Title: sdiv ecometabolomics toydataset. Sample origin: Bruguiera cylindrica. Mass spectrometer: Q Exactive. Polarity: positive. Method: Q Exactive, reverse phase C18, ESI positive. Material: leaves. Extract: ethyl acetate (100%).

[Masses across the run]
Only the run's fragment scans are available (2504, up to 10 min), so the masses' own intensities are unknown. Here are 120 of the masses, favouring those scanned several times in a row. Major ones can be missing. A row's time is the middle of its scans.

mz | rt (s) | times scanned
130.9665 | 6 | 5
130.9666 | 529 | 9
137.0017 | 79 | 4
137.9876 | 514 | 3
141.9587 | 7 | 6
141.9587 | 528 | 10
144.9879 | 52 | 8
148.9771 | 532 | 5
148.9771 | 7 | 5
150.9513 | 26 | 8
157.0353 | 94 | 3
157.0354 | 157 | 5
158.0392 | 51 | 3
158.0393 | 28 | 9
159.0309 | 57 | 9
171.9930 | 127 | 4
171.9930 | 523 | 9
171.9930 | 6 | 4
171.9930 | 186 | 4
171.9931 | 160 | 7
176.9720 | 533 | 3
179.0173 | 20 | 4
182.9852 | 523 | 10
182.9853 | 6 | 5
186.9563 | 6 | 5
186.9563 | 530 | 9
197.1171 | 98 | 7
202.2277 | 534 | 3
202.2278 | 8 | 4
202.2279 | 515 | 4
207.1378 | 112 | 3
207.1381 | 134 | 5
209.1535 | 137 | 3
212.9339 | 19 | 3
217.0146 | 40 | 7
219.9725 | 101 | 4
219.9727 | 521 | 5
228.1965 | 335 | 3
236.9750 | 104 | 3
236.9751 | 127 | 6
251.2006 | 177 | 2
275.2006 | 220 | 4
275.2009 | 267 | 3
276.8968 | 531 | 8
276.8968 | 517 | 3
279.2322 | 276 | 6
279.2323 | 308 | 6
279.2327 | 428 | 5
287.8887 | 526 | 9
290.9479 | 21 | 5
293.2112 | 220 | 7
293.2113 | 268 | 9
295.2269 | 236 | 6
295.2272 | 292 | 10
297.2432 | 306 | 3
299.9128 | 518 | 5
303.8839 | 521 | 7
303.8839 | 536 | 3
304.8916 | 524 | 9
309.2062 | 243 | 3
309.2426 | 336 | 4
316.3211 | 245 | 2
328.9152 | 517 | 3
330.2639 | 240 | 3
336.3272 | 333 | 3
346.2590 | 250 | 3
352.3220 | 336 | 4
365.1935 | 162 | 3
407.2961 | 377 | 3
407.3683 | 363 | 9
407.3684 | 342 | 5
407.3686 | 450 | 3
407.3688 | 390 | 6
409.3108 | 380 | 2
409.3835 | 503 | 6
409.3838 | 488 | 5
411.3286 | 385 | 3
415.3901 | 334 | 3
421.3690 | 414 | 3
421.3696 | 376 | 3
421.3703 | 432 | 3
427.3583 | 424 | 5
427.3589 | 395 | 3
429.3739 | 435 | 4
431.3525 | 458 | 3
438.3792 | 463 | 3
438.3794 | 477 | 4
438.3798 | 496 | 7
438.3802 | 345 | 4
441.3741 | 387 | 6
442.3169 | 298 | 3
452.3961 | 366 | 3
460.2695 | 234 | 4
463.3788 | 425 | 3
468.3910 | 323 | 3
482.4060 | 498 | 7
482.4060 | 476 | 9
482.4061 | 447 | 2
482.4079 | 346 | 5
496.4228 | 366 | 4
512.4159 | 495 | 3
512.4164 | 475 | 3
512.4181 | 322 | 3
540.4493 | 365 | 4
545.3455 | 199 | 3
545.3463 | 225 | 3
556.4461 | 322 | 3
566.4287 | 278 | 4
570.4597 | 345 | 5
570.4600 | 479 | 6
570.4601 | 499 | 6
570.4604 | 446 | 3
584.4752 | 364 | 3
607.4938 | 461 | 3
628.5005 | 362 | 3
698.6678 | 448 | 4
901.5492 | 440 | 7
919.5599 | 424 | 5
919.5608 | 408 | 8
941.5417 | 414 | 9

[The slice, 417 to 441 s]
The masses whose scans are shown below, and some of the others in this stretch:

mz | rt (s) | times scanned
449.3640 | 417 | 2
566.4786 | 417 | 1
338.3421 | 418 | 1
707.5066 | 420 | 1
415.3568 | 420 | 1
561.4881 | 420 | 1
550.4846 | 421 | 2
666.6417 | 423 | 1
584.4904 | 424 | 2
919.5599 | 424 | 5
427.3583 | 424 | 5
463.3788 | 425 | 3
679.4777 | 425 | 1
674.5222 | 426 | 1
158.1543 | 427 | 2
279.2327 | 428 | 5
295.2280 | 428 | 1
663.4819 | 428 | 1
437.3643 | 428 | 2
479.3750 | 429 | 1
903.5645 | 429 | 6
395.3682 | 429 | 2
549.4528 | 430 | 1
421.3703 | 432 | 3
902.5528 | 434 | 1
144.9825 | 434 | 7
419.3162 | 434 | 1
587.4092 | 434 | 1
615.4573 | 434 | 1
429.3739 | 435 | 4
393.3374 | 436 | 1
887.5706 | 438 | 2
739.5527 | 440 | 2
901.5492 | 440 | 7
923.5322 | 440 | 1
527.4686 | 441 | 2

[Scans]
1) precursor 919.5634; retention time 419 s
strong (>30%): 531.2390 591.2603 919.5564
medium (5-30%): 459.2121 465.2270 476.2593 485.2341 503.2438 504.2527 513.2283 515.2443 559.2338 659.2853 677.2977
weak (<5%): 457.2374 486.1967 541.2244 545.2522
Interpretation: C55H75N4O8+; most likely C55H74N4O8 as [M+H]+. No structure assigned. Confidence 0.78.
Fragment ions:
  m/z 476.2593 C33H34NO2+
  m/z 486.1967 C35H24N3+
  m/z 541.2244 C33H33O7+
  m/z 677.2977 C39H41N4O7+
  m/z 919.5564 precursor

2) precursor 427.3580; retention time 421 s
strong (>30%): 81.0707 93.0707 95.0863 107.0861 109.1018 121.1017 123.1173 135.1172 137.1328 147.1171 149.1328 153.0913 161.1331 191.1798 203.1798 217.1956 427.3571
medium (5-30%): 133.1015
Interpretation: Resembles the [M+H]+ spectrum of 17(21)-Hopen-6-one (CC(C)C1=C2CCC3(C)C(CCC4C5(C)CCCC(C)(C)C5C(=O)CC43C)C2(C)CC1, m/z 425.3778); the precursor differs by +O -CH2. (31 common, 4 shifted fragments) Ion C29H47O2+, neutral C29H46O2.
Fragment ions:
  m/z 81.0707 C6H9+
  m/z 93.0707 C7H9+
  m/z 95.0863 C7H11+
  m/z 107.0861 C8H11+
  m/z 109.1018 C8H13+
  m/z 123.1173 C9H15+
  m/z 133.1015 C10H13+
  m/z 135.1172 C10H15+
  m/z 137.1328 C10H17+
  m/z 147.1171 C11H15+
  m/z 149.1328 C11H17+
  m/z 161.1331 C12H17+
  m/z 191.1798 C14H23+
  m/z 203.1798 C15H23+
  m/z 217.1956 C16H25+
  m/z 427.3571 precursor

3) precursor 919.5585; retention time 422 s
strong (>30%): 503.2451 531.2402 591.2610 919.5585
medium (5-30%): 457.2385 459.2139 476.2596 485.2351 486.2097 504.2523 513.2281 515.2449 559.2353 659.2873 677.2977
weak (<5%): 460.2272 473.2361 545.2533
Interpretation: C55H75N4O8+; most likely C55H74N4O8 as [M+H]+. No structure assigned. Confidence 0.77.
Fragment ions:
  m/z 476.2596 C33H34NO2+
  m/z 486.2097 C33H28NO3+
  m/z 504.2523 C29H34N3O5+
  m/z 545.2533 C33H37O7+
  m/z 591.2610 C35H35N4O5+
  m/z 659.2873 C41H41NO7+•
  m/z 677.2977 C39H41N4O7+
  m/z 919.5585 precursor

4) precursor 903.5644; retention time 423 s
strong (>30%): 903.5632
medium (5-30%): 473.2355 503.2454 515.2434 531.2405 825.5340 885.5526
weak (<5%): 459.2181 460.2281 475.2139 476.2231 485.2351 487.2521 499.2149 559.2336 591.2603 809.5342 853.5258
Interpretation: C55H75N4O7+; most likely C55H74N4O7 as [M+H]+. No structure assigned. Confidence 0.87. Class: Tetrapyrroles and derivatives.
Fragment ions:
  m/z 460.2281 C32H30NO2+
  m/z 476.2231 C32H30NO3+
  m/z 591.2603 C35H35N4O5+
  m/z 809.5342 C52H73O7+ (C3H2N4 lost)
  m/z 825.5340 C53H69N4O4+ (C2H6O3 lost)
  m/z 853.5258 C54H69N4O5+
  m/z 885.5526 C55H73N4O6+ (H2O lost)
  m/z 903.5632 precursor
Ranked candidates for C55H74N4O7 [M+H]+:
  C=Cc1c(C)c2cc3nc(c4c5nc(cc6[nH]c(cc1[nH]2)c(C)c6CC)C(C)=C5C(=O)OC4(O)C(=O)OC)C(CCC(=O)OCC=C(C)CCCC(C)CCCC(C)CCCC(C)C)C3C (0.11)
  something else (0.89)

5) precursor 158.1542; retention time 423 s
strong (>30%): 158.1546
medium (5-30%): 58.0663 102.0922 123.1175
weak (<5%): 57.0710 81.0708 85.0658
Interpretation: Likely 2,2,6,6-Tetramethyl-4-piperidinol, CC1(C)CC(O)CC(C)(C)N1 (C9H19NO, [M+H]+). Confidence 0.77.
Fragment ions:
  m/z 57.0710 C4H9+
  m/z 58.0663 C3H8N+
  m/z 81.0708 C6H9+
  m/z 85.0658 C5H9O+ (C4H11N lost)
  m/z 102.0922 C5H12NO+ (C4H8 lost)
  m/z 123.1175 C9H15+ (H2O + NH3 lost)
  m/z 158.1546 precursor
Ranked candidates for C9H19NO [M+H]+:
  2,2,6,6-Tetramethyl-4-piperidinol, CC1(C)CC(O)CC(C)(C)N1 (0.77)
  something else (0.23)

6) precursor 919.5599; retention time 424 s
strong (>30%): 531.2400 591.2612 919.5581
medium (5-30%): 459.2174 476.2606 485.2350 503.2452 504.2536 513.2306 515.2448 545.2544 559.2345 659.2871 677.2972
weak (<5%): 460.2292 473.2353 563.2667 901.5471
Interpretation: C55H75N4O8+; most likely C55H74N4O8 as [M+H]+. No structure assigned. Confidence 0.77.
Fragment ions:
  m/z 460.2292 C32H30NO2+
  m/z 476.2606 C33H34NO2+
  m/z 591.2612 C35H35N4O5+
  m/z 677.2972 C39H41N4O7+
  m/z 901.5471 C55H73N4O7+ (H2O lost)
  m/z 919.5581 precursor

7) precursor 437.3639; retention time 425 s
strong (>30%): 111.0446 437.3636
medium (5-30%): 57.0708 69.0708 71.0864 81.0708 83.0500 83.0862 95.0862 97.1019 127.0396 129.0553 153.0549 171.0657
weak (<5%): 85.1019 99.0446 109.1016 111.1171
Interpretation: Tentative composition C27H49O4+. Confidence 0.53.
Fragment ions:
  m/z 57.0708 C4H9+
  m/z 69.0708 C5H9+
  m/z 71.0864 C5H11+
  m/z 81.0708 C6H9+
  m/z 83.0500 C5H7O+
  m/z 83.0862 C6H11+
  m/z 85.1019 C6H13+
  m/z 95.0862 C7H11+
  m/z 97.1019 C7H13+
  m/z 99.0446 C5H7O2+
  m/z 109.1016 C8H13+
  m/z 111.0446 C6H7O2+
  m/z 111.1171 C8H15+
  m/z 127.0396 C6H7O3+
  m/z 129.0553 C6H9O3+
  m/z 153.0549 C8H9O3+
  m/z 171.0657 C8H11O4+
  m/z 437.3636 precursor

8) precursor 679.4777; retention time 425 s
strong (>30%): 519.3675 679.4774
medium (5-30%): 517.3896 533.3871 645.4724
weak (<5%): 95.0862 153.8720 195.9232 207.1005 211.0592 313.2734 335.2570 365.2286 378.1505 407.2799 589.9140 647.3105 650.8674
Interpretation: C37H68NaO9+; most likely C37H68O9 as [M+Na]+. No structure assigned. Confidence 0.97.
Fragment ions:
  m/z 207.1005 C10H16NaO3+
  m/z 517.3896 C30H54NaO5+
  m/z 519.3675 C29H52NaO6+
  m/z 679.4774 precursor

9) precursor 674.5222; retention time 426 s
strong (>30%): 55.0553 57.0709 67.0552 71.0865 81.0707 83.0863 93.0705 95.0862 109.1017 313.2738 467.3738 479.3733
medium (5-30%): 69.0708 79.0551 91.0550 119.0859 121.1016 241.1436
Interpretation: Appears at about the same time as scan 8, and the two masses fit one molecule, C37H68O9, as [M+Na]+ there and [M+NH4]+ here. That would make the ion C37H72NO9+.
Fragment ions:
  m/z 55.0553 C4H7+
  m/z 57.0709 C4H9+
  m/z 67.0552 C5H7+
  m/z 69.0708 C5H9+
  m/z 71.0865 C5H11+
  m/z 79.0551 C6H7+
  m/z 81.0707 C6H9+
  m/z 83.0863 C6H11+
  m/z 91.0550 C7H7+
  m/z 93.0705 C7H9+
  m/z 95.0862 C7H11+
  m/z 109.1017 C8H13+
  m/z 119.0859 C9H11+
  m/z 241.1436 C13H21O4+
  m/z 313.2738 C19H37O3+
  m/z 467.3738 C28H51O5+

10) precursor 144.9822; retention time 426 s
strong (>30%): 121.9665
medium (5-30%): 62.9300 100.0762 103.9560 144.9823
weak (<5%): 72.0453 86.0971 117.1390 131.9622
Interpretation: Likely inorganic or metal-containing ion. This scan alone may not settle the call. Confidence 0.77.

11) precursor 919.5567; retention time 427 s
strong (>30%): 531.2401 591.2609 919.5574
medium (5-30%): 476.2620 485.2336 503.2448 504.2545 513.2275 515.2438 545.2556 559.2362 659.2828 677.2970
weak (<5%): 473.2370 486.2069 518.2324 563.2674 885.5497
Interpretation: C55H75N4O8+; most likely C55H74N4O8 as [M+H]+. No structure assigned. Confidence 0.77.
Fragment ions:
  m/z 473.2370 C31H29N4O+
  m/z 476.2620 C33H34NO2+
  m/z 504.2545 C34H34NO3+
  m/z 591.2609 C35H35N4O5+
  m/z 677.2970 C39H41N4O7+
  m/z 919.5574 precursor

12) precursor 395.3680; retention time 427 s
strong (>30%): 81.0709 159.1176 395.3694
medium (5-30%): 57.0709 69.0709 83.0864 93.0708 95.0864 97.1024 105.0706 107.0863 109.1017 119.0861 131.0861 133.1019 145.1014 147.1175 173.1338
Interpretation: C29H47+; most likely C29H50O2 as [M+H-2H2O]+. No structure assigned. Confidence 0.85. Class: Steroids and steroid derivatives.
Fragment ions:
  m/z 57.0709 C4H9+
  m/z 69.0709 C5H9+
  m/z 81.0709 C6H9+
  m/z 83.0864 C6H11+
  m/z 93.0708 C7H9+
  m/z 95.0864 C7H11+
  m/z 97.1024 C7H13+
  m/z 105.0706 C8H9+
  m/z 107.0863 C8H11+
  m/z 109.1017 C8H13+
  m/z 119.0861 C9H11+
  m/z 131.0861 C10H11+
  m/z 133.1019 C10H13+
  m/z 145.1014 C11H13+
  m/z 147.1175 C11H15+
  m/z 159.1176 C12H15+
  m/z 173.1338 C13H17+
  m/z 395.3694 precursor

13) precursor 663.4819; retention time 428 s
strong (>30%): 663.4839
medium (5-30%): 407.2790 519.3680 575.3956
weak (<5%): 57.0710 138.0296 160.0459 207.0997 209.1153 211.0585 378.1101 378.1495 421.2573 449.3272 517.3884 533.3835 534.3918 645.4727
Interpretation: C37H68NaO8+; most likely C37H68O8 as [M+Na]+. No structure assigned. Confidence 0.72.
Fragment ions:
  m/z 57.0710 C4H9+
  m/z 207.0997 C10H16NaO3+
  m/z 209.1153 C10H18NaO3+
  m/z 211.0585 C8H12NaO5+
  m/z 421.2573 C22H38NaO6+
  m/z 517.3884 C30H54NaO5+
  m/z 519.3680 C29H52NaO6+
  m/z 533.3835 C30H54NaO6+
  m/z 575.3956 C32H56NaO7+ (C5H12O lost)
  m/z 645.4727 C37H66NaO7+ (H2O lost)
  m/z 663.4839 precursor
Ranked candidates for C37H68O8 [M+Na]+:
  CCCCC(CC)C(=O)OCC(COC(=O)C(CC)CCCC)(COC(=O)C(CC)CCCC)COC(=O)C(CC)CCCC (0.17)
  [3-octanoyloxy-2,2-bis(octanoyloxymethyl)propyl] octanoate, CCCCCCCC(=O)OCC(COC(=O)CCCCCCC)(COC(=O)CCCCCCC)COC(=O)CCCCCCC (0.17)
  6,16,22,32-tetrahydroxyheptatriacontane-8,14,24,30-tetrone, CCCCCC(O)CC(=O)CCCCCC(=O)CC(O)CCCCCC(O)CC(=O)CCCCCC(=O)CC(O)CCCCC (0.06)
  CC(C)CCCCC(=O)OCC(COC(=O)CCCCC(C)C)(COC(=O)CCCCC(C)C)COC(=O)CCCCC(C)C (0.05)
  something else (0.55)

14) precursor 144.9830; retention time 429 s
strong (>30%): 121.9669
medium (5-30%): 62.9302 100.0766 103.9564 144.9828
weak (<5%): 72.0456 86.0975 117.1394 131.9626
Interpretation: Likely inorganic or metal-containing ion. This scan alone may not settle the call. Confidence 0.68.

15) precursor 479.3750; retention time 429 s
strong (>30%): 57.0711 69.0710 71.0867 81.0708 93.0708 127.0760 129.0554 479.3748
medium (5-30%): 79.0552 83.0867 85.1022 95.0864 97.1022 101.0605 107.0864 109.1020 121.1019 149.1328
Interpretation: Tentative composition C29H51O5+. Another ion of the same compound would help confirm this. Confidence 0.58.
Fragment ions:
  m/z 69.0710 C5H9+
  m/z 71.0867 C5H11+
  m/z 79.0552 C6H7+
  m/z 81.0708 C6H9+
  m/z 83.0867 C6H11+
  m/z 85.1022 C6H13+
  m/z 93.0708 C7H9+
  m/z 95.0864 C7H11+
  m/z 97.1022 C7H13+
  m/z 101.0605 C5H9O2+
  m/z 107.0864 C8H11+
  m/z 109.1020 C8H13+
  m/z 127.0760 C7H11O2+
  m/z 129.0554 C6H9O3+
  m/z 149.1328 C11H17+
  m/z 479.3748 precursor

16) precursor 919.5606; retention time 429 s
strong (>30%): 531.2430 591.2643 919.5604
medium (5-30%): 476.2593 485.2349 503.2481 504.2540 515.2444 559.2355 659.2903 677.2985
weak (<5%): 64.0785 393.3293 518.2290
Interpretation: C55H75N4O8+; most likely C55H74N4O8 as [M+H]+. No structure assigned. Confidence 0.77.
Fragment ions:
  m/z 393.3293 C27H41N2+
  m/z 476.2593 C33H34NO2+
  m/z 518.2290 C29H32N3O6+
  m/z 531.2430 C33H31N4O3+
  m/z 591.2643 C35H35N4O5+
  m/z 677.2985 C39H41N4O7+
  m/z 919.5604 precursor

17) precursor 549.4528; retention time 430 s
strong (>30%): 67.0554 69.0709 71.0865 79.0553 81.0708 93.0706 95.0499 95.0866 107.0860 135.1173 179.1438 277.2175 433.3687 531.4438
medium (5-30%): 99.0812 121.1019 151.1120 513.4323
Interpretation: Tentative composition C34H61O5+. Confidence 0.80.
Fragment ions:
  m/z 67.0554 C5H7+
  m/z 69.0709 C5H9+
  m/z 71.0865 C5H11+
  m/z 79.0553 C6H7+
  m/z 81.0708 C6H9+
  m/z 93.0706 C7H9+
  m/z 95.0499 C6H7O+
  m/z 95.0866 C7H11+
  m/z 99.0812 C6H11O+
  m/z 107.0860 C8H11+
  m/z 135.1173 C10H15+
  m/z 151.1120 C10H15O+
  m/z 179.1438 C12H19O+
  m/z 277.2175 C18H29O2+
  m/z 433.3687 C28H49O3+
  m/z 513.4323 C34H57O3+ (2 H2O lost)
  m/z 531.4438 C34H59O4+ (H2O lost)

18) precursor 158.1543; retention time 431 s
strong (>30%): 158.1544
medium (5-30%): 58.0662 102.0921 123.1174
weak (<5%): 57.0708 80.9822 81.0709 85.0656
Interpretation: Likely 2,2,6,6-Tetramethyl-4-piperidinol, CC1(C)CC(O)CC(C)(C)N1 (C9H19NO, [M+H]+). Confidence 0.77.
Fragment ions:
  m/z 57.0708 C4H9+
  m/z 58.0662 C3H8N+
  m/z 85.0656 C5H9O+ (C4H11N lost)
  m/z 102.0921 C5H12NO+ (C4H8 lost)
  m/z 123.1174 C9H15+ (H2O + NH3 lost)
  m/z 158.1544 precursor
Ranked candidates for C9H19NO [M+H]+:
  2,2,6,6-Tetramethyl-4-piperidinol, CC1(C)CC(O)CC(C)(C)N1 (0.77)
  something else (0.23)

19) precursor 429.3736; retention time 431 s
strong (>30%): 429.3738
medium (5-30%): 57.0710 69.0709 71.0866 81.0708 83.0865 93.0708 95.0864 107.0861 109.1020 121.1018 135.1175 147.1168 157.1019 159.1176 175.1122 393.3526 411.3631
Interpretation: [M+H]+ of C29H48O2; a weak lead is CCC(CCC(C)C1CCC2C3C(=O)C=C4CC(O)CCC4(C)C3CCC12C)C(C)C or something close to it. Confidence 0.51. Class: Steroids and steroid derivatives.
Fragment ions:
  m/z 57.0710 C4H9+
  m/z 69.0709 C5H9+
  m/z 71.0866 C5H11+
  m/z 81.0708 C6H9+
  m/z 83.0865 C6H11+
  m/z 93.0708 C7H9+
  m/z 95.0864 C7H11+
  m/z 107.0861 C8H11+
  m/z 109.1020 C8H13+
  m/z 135.1175 C10H15+
  m/z 147.1168 C11H15+
  m/z 157.1019 C12H13+
  m/z 159.1176 C12H15+
  m/z 175.1122 C12H15O+
  m/z 393.3526 C29H45+ (2 H2O lost)
  m/z 411.3631 C29H47O+ (H2O lost)
  m/z 429.3738 precursor
Ranked candidates for C29H48O2 [M+H]+:
  CCC(CCC(C)C1CCC2C3C(=O)C=C4CC(O)CCC4(C)C3CCC12C)C(C)C (0.46)
  Stigmastane-3,6-dione, CCC(CCC(C)C1CCC2C3CC(=O)C4CC(=O)CCC4(C)C3CCC12C)C(C)C (0.08)
  CCC(CCC(C)C1CCC2C3C(C=O)=C4CC(O)CCC4(C)C3CCC12C)C(C)C (0.04)
  CCC(CCC(C)C1CCC2C3C(=O)C(=O)C4CCCCC4(C)C3CCC12C)C(C)C (0.03)
  something else (0.39)

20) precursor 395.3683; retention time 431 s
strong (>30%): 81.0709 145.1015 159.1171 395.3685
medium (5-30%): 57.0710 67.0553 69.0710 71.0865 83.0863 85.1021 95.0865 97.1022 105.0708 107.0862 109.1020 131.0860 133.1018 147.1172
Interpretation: C29H47+; most likely C29H50O2 as [M+H-2H2O]+. No structure assigned. Confidence 0.86. Class: Steroids and steroid derivatives.
Fragment ions:
  m/z 57.0710 C4H9+
  m/z 67.0553 C5H7+
  m/z 69.0710 C5H9+
  m/z 71.0865 C5H11+
  m/z 81.0709 C6H9+
  m/z 83.0863 C6H11+
  m/z 85.1021 C6H13+
  m/z 95.0865 C7H11+
  m/z 97.1022 C7H13+
  m/z 105.0708 C8H9+
  m/z 107.0862 C8H11+
  m/z 109.1020 C8H13+
  m/z 131.0860 C10H11+
  m/z 133.1018 C10H13+
  m/z 145.1015 C11H13+
  m/z 147.1172 C11H15+
  m/z 159.1171 C12H15+
  m/z 395.3685 precursor

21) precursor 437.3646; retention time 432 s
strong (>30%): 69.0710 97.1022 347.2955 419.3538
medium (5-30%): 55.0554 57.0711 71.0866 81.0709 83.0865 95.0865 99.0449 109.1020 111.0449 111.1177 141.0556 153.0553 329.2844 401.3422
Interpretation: The ion is C27H49O4+. Confidence 1.00.
Fragment ions:
  m/z 55.0554 C4H7+
  m/z 69.0710 C5H9+
  m/z 71.0866 C5H11+
  m/z 81.0709 C6H9+
  m/z 83.0865 C6H11+
  m/z 95.0865 C7H11+
  m/z 97.1022 C7H13+
  m/z 99.0449 C5H7O2+
  m/z 109.1020 C8H13+
  m/z 111.0449 C6H7O2+
  m/z 111.1177 C8H15+
  m/z 141.0556 C7H9O3+
  m/z 153.0553 C8H9O3+
  m/z 347.2955 C23H39O2+ (C4H10O2 lost)
  m/z 401.3422 C27H45O2+ (2 H2O lost)
  m/z 419.3538 C27H47O3+ (H2O lost)

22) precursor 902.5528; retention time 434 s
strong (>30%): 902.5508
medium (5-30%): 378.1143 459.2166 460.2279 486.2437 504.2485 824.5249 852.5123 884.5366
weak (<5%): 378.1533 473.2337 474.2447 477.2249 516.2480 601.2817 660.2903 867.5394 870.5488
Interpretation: C55H73N4O7+; most likely C55H72N4O7 as [M+H]+. No structure assigned. What was isolated is the M+1 isotope of that ion. Confidence 0.81.

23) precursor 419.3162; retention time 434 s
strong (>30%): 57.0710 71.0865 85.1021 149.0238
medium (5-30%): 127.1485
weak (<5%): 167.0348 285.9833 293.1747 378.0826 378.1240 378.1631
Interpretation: Ion C26H43O4+; neutral C26H42O4, RDBE 6; structure open.
Fragment ions:
  m/z 57.0710 C4H9+
  m/z 71.0865 C5H11+
  m/z 85.1021 C6H13+
  m/z 127.1485 C9H19+
  m/z 149.0238 C8H5O3+

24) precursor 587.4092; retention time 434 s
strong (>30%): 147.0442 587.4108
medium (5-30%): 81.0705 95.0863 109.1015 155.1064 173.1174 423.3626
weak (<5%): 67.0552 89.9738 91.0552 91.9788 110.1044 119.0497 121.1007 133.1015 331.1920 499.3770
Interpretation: Tentative composition C39H55O4+. Confidence 0.71.
Fragment ions:
  m/z 81.0705 C6H9+
  m/z 95.0863 C7H11+
  m/z 109.1015 C8H13+
  m/z 119.0497 C8H7O+
  m/z 133.1015 C10H13+
  m/z 147.0442 C9H7O2+
  m/z 155.1064 C9H15O2+
  m/z 173.1174 C9H17O3+
  m/z 331.1920 C20H27O4+
  m/z 423.3626 C30H47O+
  m/z 587.4108 precursor

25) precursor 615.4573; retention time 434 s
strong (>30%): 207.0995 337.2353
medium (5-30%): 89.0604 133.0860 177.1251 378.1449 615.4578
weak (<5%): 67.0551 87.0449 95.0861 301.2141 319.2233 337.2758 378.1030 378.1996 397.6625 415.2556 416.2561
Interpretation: By mass alone: 89.0604 C4H9O2+. Tentative formulas, best first: C33H63N2O8+ 0.19. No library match.

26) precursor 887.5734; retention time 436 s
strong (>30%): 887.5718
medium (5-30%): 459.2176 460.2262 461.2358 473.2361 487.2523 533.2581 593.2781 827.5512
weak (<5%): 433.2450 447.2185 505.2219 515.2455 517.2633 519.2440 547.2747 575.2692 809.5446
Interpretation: Tentative composition C55H75N4O6+. Confidence 0.58. Class: Tetrapyrroles and derivatives.
Fragment ions:
  m/z 433.2450 C22H33N4O5+
  m/z 460.2262 C27H30N3O4+
  m/z 505.2219 C28H31N3O6+•
  m/z 519.2440 C32H31N4O3+
  m/z 533.2581 C33H33N4O3+
  m/z 547.2747 C34H35N4O3+
  m/z 575.2692 C35H35N4O4+
  m/z 593.2781 C35H37N4O5+
  m/z 827.5512 C53H71N4O4+ (C2H4O2 lost)
  m/z 887.5718 precursor

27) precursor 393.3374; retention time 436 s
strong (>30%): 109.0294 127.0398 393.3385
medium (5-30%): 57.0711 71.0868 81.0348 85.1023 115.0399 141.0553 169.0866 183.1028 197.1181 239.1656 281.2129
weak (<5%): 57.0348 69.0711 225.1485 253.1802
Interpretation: The ion is C25H45O3+. This scan alone may not settle the call. Confidence 0.96.
Fragment ions:
  m/z 69.0711 C5H9+
  m/z 71.0868 C5H11+
  m/z 85.1023 C6H13+
  m/z 109.0294 C6H5O2+
  m/z 115.0399 C5H7O3+
  m/z 127.0398 C6H7O3+
  m/z 141.0553 C7H9O3+
  m/z 169.0866 C9H13O3+
  m/z 183.1028 C10H15O3+
  m/z 197.1181 C11H17O3+
  m/z 225.1485 C13H21O3+
  m/z 239.1656 C14H23O3+
  m/z 253.1802 C15H25O3+
  m/z 281.2129 C17H29O3+
  m/z 393.3385 precursor

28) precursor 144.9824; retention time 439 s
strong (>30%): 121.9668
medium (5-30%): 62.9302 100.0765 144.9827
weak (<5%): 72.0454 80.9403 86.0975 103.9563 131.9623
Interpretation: Likely inorganic or metal-containing ion. This scan alone may not settle the call. Confidence 0.78.

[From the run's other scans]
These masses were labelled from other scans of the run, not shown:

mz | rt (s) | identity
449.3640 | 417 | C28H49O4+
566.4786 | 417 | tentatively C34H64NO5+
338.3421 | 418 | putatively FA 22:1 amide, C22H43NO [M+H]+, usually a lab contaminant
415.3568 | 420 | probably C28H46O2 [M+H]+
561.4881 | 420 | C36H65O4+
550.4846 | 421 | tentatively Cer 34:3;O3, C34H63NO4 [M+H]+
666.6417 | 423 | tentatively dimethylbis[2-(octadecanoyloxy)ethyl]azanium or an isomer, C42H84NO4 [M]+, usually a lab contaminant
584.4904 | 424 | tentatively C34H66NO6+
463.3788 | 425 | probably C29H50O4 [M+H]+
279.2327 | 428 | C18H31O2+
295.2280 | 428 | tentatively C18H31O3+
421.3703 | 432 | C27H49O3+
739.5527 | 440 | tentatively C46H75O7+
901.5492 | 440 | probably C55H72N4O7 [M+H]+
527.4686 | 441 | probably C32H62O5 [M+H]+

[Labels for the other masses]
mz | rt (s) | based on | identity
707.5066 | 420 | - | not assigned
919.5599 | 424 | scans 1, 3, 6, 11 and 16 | probably C55H74N4O8 [M+H]+
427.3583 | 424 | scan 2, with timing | probably [M+H-2H2O]+ of the molecule that gives 463.3788 (C29H50O4)
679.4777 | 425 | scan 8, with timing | probably [M+Na]+ of the molecule that gives 674.5222 (C37H68O9)
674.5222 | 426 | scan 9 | probably C37H68O9 [M+NH4]+
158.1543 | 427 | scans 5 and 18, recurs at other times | likely 2,2,6,6-Tetramethyl-4-piperidinol, C9H19NO [M+H]+, usually a lab contaminant (perhaps background, or a peak's tail)
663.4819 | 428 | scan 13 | probably C37H68O8 [M+Na]+
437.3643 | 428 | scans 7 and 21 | tentatively C27H49O4+
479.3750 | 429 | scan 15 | tentatively C29H51O5+
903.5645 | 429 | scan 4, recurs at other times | probably C55H74N4O7 [M+H]+ (perhaps background, or a peak's tail)
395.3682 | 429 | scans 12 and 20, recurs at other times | probably C29H50O2 [M+H-2H2O]+ (perhaps background, or a peak's tail)
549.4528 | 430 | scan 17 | tentatively C34H61O5+
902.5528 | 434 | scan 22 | perhaps an isotope peak of C55H73N4O7+
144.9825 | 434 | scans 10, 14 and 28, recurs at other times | probably an inorganic or metal-containing ion (perhaps background, or a peak's tail)
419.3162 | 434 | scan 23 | C26H43O4+
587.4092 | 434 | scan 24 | tentatively C39H55O4+
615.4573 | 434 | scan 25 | not assigned
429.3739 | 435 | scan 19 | tentatively CCC(CCC(C)C1CCC2C3C(=O)C=C4CC(O)CCC4(C)C3CCC12C)C(C)C or an isomer, C29H48O2 [M+H]+
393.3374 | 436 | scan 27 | probably C25H45O3+
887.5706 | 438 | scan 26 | tentatively C55H75N4O6+
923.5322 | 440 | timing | probably [M+Na]+ of the molecule that gives 901.5492 (C55H72N4O7)

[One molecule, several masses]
- At 425 s, 2 masses probably come from one molecule, C29H50O4: 463.3788 [M+H]+ and 427.3583 [M+H-2H2O]+.
- At 426 s, 2 masses probably come from one molecule, C37H68O9: 674.5222 [M+NH4]+ and 679.4777 [M+Na]+.
- At 440 s, 2 masses probably come from one molecule, C55H72N4O7: 901.5492 [M+H]+ and 923.5322 [M+Na]+.